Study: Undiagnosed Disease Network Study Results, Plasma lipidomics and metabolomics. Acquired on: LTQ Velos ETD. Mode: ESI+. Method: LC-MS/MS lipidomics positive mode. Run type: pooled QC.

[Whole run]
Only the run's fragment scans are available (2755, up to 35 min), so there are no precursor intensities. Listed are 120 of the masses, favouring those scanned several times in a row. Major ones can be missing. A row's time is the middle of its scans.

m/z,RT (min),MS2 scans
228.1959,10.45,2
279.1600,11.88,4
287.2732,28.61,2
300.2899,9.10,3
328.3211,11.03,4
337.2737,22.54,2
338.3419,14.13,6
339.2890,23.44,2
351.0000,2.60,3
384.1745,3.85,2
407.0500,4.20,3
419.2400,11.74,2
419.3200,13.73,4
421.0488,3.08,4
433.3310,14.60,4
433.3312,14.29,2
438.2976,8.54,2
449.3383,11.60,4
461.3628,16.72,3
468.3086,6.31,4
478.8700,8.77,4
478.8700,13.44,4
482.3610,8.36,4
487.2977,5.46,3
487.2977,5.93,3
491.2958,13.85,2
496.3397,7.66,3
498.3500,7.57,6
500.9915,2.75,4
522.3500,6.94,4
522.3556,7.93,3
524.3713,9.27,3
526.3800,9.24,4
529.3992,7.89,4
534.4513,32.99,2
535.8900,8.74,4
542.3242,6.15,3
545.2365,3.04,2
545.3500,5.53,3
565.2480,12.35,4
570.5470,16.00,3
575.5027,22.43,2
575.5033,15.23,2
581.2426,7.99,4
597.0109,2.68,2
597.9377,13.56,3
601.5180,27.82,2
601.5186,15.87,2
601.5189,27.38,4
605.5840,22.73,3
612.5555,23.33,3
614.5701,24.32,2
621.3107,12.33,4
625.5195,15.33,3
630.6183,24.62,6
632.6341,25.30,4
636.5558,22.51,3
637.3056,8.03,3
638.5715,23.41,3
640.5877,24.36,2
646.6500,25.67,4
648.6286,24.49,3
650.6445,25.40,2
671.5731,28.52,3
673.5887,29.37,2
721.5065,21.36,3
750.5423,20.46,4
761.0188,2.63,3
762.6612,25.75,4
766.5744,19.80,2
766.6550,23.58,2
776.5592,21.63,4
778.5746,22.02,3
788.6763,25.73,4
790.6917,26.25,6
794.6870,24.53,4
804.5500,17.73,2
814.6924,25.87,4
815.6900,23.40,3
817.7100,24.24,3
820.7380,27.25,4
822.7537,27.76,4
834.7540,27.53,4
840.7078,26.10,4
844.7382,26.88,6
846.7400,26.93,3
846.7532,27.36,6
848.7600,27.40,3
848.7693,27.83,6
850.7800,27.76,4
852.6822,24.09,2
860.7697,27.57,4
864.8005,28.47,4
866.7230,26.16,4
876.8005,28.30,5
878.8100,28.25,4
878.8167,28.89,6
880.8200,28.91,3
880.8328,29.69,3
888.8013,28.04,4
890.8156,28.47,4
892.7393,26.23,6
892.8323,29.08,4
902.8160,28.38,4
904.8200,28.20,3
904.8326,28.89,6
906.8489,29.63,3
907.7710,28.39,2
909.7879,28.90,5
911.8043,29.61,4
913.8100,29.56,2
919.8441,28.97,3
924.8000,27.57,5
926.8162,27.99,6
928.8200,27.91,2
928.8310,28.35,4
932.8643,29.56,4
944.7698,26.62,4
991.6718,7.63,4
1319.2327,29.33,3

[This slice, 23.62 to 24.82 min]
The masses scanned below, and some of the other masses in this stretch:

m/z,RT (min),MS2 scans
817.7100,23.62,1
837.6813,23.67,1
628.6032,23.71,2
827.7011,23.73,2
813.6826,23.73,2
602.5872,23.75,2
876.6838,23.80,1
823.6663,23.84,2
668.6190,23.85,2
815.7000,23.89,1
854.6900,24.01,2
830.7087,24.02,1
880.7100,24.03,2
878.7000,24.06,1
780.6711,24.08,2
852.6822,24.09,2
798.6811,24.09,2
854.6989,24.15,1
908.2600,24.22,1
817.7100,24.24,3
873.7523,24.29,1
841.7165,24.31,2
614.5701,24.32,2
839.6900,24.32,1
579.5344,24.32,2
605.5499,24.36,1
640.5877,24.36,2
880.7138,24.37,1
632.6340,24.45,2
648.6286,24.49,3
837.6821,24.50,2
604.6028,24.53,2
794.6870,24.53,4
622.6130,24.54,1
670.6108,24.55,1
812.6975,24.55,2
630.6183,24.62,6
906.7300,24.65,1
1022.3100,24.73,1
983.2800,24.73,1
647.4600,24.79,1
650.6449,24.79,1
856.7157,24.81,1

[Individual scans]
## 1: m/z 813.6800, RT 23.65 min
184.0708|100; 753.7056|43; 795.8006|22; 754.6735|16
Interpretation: Best ion formula, uncertain: C47H94N2O6P+. A better scan would help confirm this.

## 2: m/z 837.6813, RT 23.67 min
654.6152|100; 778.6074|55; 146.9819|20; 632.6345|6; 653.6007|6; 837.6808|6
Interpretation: Likely the lipid SM 42:1;O2 (C47H95N2O6P, [M+Na]+). (p = 0.87).
Annotated peaks: 837.6808: C47H95N2NaO6P+ (precursor); 778.6074: C44H86NNaO6P+ (loss of C3H9N); 654.6152: C42H81NNaO2+ (loss of C5H14NO4P); 146.9819: C2H5NaO4P+

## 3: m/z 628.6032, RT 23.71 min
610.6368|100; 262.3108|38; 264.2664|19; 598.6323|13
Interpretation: Ion formula C42H78NO2+; adduct and structure open. A better scan would help confirm this. Much of the strong signal is not assigned to this ion.

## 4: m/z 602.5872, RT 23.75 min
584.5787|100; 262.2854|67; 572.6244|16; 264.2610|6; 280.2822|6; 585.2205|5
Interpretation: A weak lead: Cer 40:2;O2, C40H77NO3, [M+H-H2O]+. A better scan would help confirm this. (p = 0.62).
Annotated peaks: 584.5787: C40H74NO+ (loss of H2O)

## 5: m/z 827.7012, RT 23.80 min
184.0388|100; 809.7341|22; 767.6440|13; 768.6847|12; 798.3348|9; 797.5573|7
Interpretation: A weak lead: SM 43:2;O2, C48H95N2O6P, [M+H]+. A better scan would help confirm this. (p = 0.68).
Annotated peaks: 767.6440: C45H88N2O5P+ (loss of C3H8O); 184.0388: C11H6NO2+

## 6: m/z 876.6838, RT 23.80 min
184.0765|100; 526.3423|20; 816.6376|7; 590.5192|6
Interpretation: A weak lead: PC O-44:6, C52H94NO7P, [M+H]+. (p = 0.67).
Annotated peaks: 526.3423: C29H51O6P+•; 184.0765: C12H10NO+

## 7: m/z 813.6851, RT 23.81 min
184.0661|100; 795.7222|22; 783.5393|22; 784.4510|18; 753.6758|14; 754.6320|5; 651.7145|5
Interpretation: Ion formula C47H94N2O6P+; adduct and structure open. A better scan would help confirm this.

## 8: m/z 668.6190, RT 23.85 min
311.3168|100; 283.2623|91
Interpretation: Best ion formula, uncertain: C41H82NO5+. A better scan would help confirm this.

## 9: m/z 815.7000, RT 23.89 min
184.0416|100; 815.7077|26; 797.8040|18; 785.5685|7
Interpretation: Best ion formula, uncertain: C47H96N2O6P+. Much of the strong signal is not assigned to this ion.

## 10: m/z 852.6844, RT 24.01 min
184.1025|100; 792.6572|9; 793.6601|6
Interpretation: Best ion formula, uncertain: C50H95NO7P+. A better scan would help confirm this.

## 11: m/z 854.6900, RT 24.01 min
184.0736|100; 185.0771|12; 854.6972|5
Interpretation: Likely the lipid PC O-42:4 (C50H94NO7P, [M+H]+). The selected precursor is its M+2 isotope peak. (p = 0.74)

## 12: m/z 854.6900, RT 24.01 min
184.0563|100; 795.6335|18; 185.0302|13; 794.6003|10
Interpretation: Best ion formula, uncertain: C50H95NO7P+. The selected precursor is its M+2 isotope peak.

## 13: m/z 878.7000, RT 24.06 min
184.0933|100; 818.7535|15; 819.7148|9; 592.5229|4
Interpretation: Best ion formula, uncertain: C52H97NO7P+. A better scan would help confirm this.

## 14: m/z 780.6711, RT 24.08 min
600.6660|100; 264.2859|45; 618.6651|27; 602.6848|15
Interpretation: Ion formula C47H90NO7+; adduct and structure open. A better scan would help confirm this.

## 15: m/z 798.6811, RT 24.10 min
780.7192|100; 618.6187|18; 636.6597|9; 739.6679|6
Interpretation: Ion formula C47H92NO8+; adduct and structure open. A better scan would help confirm this. Much of the strong signal is not assigned to this ion.

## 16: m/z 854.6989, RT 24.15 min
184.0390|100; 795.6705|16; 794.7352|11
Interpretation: Best ion formula, uncertain: C50H97NO7P+. A better scan would help confirm this. (p = 0.71).
Annotated peaks: 184.0390: C11H6NO2+

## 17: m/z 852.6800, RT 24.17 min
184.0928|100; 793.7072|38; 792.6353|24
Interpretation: Best ion formula, uncertain: C50H95NO7P+. A better scan would help confirm this.

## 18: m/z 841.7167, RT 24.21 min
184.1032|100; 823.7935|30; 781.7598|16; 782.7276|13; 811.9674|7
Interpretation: Best ion formula, uncertain: C49H98N2O6P+. A better scan would help confirm this. Much of the strong signal is not assigned to this ion.

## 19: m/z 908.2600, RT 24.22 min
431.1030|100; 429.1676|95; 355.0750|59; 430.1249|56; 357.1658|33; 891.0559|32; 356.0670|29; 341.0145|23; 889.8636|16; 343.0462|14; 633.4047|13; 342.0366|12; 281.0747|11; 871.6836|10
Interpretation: Likely siloxane background ion. A better scan would help confirm this. (p = 0.93)

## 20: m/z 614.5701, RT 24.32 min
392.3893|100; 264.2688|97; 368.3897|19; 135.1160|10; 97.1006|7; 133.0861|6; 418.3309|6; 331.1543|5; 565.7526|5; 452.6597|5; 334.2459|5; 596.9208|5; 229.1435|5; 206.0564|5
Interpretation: Best ion formula, uncertain: C37H76NO5+. (p = 0.57).
Annotated peaks: 368.3897: C24H50NO+; 264.2688: C18H34N+; 229.1435: C12H21O4+; 135.1160: C10H15+; 97.1006: C7H13+

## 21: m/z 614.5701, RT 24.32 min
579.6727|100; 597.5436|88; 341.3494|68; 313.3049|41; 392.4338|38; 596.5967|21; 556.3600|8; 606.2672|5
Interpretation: Best ion formula, uncertain: C37H76NO5+. A better scan would help confirm this.

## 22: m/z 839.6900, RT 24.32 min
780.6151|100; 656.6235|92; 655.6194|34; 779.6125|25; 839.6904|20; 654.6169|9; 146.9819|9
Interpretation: Best ion formula, uncertain: C47H95N2NaO6P+. The selected precursor is its M+2 isotope peak. (p = 0.60)

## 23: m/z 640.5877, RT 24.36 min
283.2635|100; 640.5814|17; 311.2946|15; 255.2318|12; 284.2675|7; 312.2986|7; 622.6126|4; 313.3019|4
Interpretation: Best ion formula, uncertain: C39H78NO5+.
Annotated peaks: 640.5814: C39H78NO5+ (precursor); 311.2946: C20H39O2+; 283.2635: C18H35O2+; 255.2318: C16H31O2+

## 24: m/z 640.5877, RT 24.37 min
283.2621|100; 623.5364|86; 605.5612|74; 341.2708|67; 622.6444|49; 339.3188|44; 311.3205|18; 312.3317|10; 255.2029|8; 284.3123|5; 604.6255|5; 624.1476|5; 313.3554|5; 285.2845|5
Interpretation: Best ion formula, uncertain: C39H78NO5+.

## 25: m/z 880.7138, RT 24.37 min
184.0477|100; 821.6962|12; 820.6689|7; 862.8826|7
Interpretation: Best ion formula, uncertain: C52H99NO7P+. A better scan would help confirm this.

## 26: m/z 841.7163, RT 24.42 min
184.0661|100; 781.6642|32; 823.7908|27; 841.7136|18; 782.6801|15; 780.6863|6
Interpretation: Best ion formula, uncertain: C49H98N2O6P+. A better scan would help confirm this.

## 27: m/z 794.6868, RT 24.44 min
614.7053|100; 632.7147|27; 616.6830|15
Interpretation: Ion formula C48H92NO7+; adduct and structure open. A better scan would help confirm this. Much of the strong signal is not assigned to this ion.

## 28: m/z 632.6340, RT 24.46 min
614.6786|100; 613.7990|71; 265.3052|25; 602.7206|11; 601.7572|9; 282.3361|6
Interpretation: Ion formula C42H82NO2+; adduct and structure open. A better scan would help confirm this. Much of the strong signal is not assigned to this ion.

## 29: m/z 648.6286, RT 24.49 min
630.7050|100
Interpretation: Best ion formula, uncertain: C42H82NO3+. This ion alone may not settle the call. Much of the strong signal is not assigned to this ion.

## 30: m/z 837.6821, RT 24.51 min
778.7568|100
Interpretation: Best ion formula, uncertain: C47H95N2NaO6P+. This ion alone may not settle the call. Much of the strong signal is not assigned to this ion.

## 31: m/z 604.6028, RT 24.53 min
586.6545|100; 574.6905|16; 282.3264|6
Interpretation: Ion formula C40H78NO2+; adduct and structure open. A better scan would help confirm this. Much of the strong signal is not assigned to this ion.

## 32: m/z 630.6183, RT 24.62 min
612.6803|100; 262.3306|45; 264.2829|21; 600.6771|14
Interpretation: Ion formula C42H80NO2+; adduct and structure open. A better scan would help confirm this. Much of the strong signal is not assigned to this ion.

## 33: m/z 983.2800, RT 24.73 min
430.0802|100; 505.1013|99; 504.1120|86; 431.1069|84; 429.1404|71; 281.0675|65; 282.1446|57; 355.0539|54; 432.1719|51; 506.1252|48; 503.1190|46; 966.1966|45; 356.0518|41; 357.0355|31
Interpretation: Best ion formula, uncertain: C43H52NO25+. The selected precursor is its M+1 isotope peak. (p = 0.74)

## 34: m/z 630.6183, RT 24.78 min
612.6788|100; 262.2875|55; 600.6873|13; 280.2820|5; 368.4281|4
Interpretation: Ion formula C42H80NO2+; adduct and structure open. A better scan would help confirm this. Much of the strong signal is not assigned to this ion.

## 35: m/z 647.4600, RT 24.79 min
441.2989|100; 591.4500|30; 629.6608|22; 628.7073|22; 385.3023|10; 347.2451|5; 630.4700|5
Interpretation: Best ion formula, uncertain: C42H64O3P+. A better scan would help confirm this.

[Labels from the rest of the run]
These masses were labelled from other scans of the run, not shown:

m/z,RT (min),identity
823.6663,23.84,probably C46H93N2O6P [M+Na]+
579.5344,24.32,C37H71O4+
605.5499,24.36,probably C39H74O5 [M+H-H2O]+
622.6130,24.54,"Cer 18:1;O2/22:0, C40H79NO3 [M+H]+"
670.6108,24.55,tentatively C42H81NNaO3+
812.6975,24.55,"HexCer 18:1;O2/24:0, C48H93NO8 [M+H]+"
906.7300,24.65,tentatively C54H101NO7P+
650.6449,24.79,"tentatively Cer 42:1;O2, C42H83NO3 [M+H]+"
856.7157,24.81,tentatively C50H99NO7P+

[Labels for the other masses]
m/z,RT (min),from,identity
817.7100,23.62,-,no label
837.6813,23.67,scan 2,"likely SM 42:1;O2, C47H95N2O6P [M+Na]+"
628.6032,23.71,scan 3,probably C42H78NO2+ (the spectrum may be mixed)
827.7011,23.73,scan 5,"tentatively SM 43:2;O2, C48H95N2O6P [M+H]+"
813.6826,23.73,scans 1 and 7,tentatively C47H94N2O6P+
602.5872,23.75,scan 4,"tentatively Cer 40:2;O2, C40H77NO3 [M+H-H2O]+"
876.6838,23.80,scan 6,"tentatively PC O-44:6, C52H94NO7P [M+H]+"
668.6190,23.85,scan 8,tentatively C41H82NO5+
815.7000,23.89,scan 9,tentatively C47H96N2O6P+ (the spectrum may be mixed)
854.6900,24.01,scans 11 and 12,perhaps an isotope peak of C50H95NO7P+
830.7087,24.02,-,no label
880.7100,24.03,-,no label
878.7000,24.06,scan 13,tentatively C52H97NO7P+
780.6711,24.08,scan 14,probably C47H90NO7+
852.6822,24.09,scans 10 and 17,tentatively C50H95NO7P+
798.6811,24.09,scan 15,probably C47H92NO8+ (the spectrum may be mixed)
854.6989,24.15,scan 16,tentatively C50H97NO7P+
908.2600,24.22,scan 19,probably a siloxane background ion
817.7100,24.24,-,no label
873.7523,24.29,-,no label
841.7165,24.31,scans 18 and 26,tentatively C49H98N2O6P+ (the spectrum may be mixed)
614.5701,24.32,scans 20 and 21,tentatively C37H76NO5+
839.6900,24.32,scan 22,perhaps an isotope peak of C47H95N2NaO6P+
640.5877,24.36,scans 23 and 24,tentatively C39H78NO5+
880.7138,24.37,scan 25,tentatively C52H99NO7P+
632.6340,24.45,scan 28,probably C42H82NO2+ (the spectrum may be mixed)
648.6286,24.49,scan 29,tentatively C42H82NO3+ (the spectrum may be mixed)
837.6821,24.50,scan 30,tentatively C47H95N2NaO6P+ (the spectrum may be mixed)
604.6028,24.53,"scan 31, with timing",probably [M+H-H2O]+ of the molecule that gives 622.6130 (Cer 18:1;O2/22:0)
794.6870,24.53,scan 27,probably C48H92NO7+ (the spectrum may be mixed)
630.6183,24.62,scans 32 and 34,probably C42H80NO2+ (the spectrum may be mixed)
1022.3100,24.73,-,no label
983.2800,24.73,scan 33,perhaps an isotope peak of C43H52NO25+
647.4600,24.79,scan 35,tentatively C42H64O3P+

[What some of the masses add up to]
- At 24.54 min, 2 masses probably come from one molecule, Cer 18:1;O2/22:0 (C40H79NO3): 622.6130 [M+H]+ and 604.6028 [M+H-H2O]+.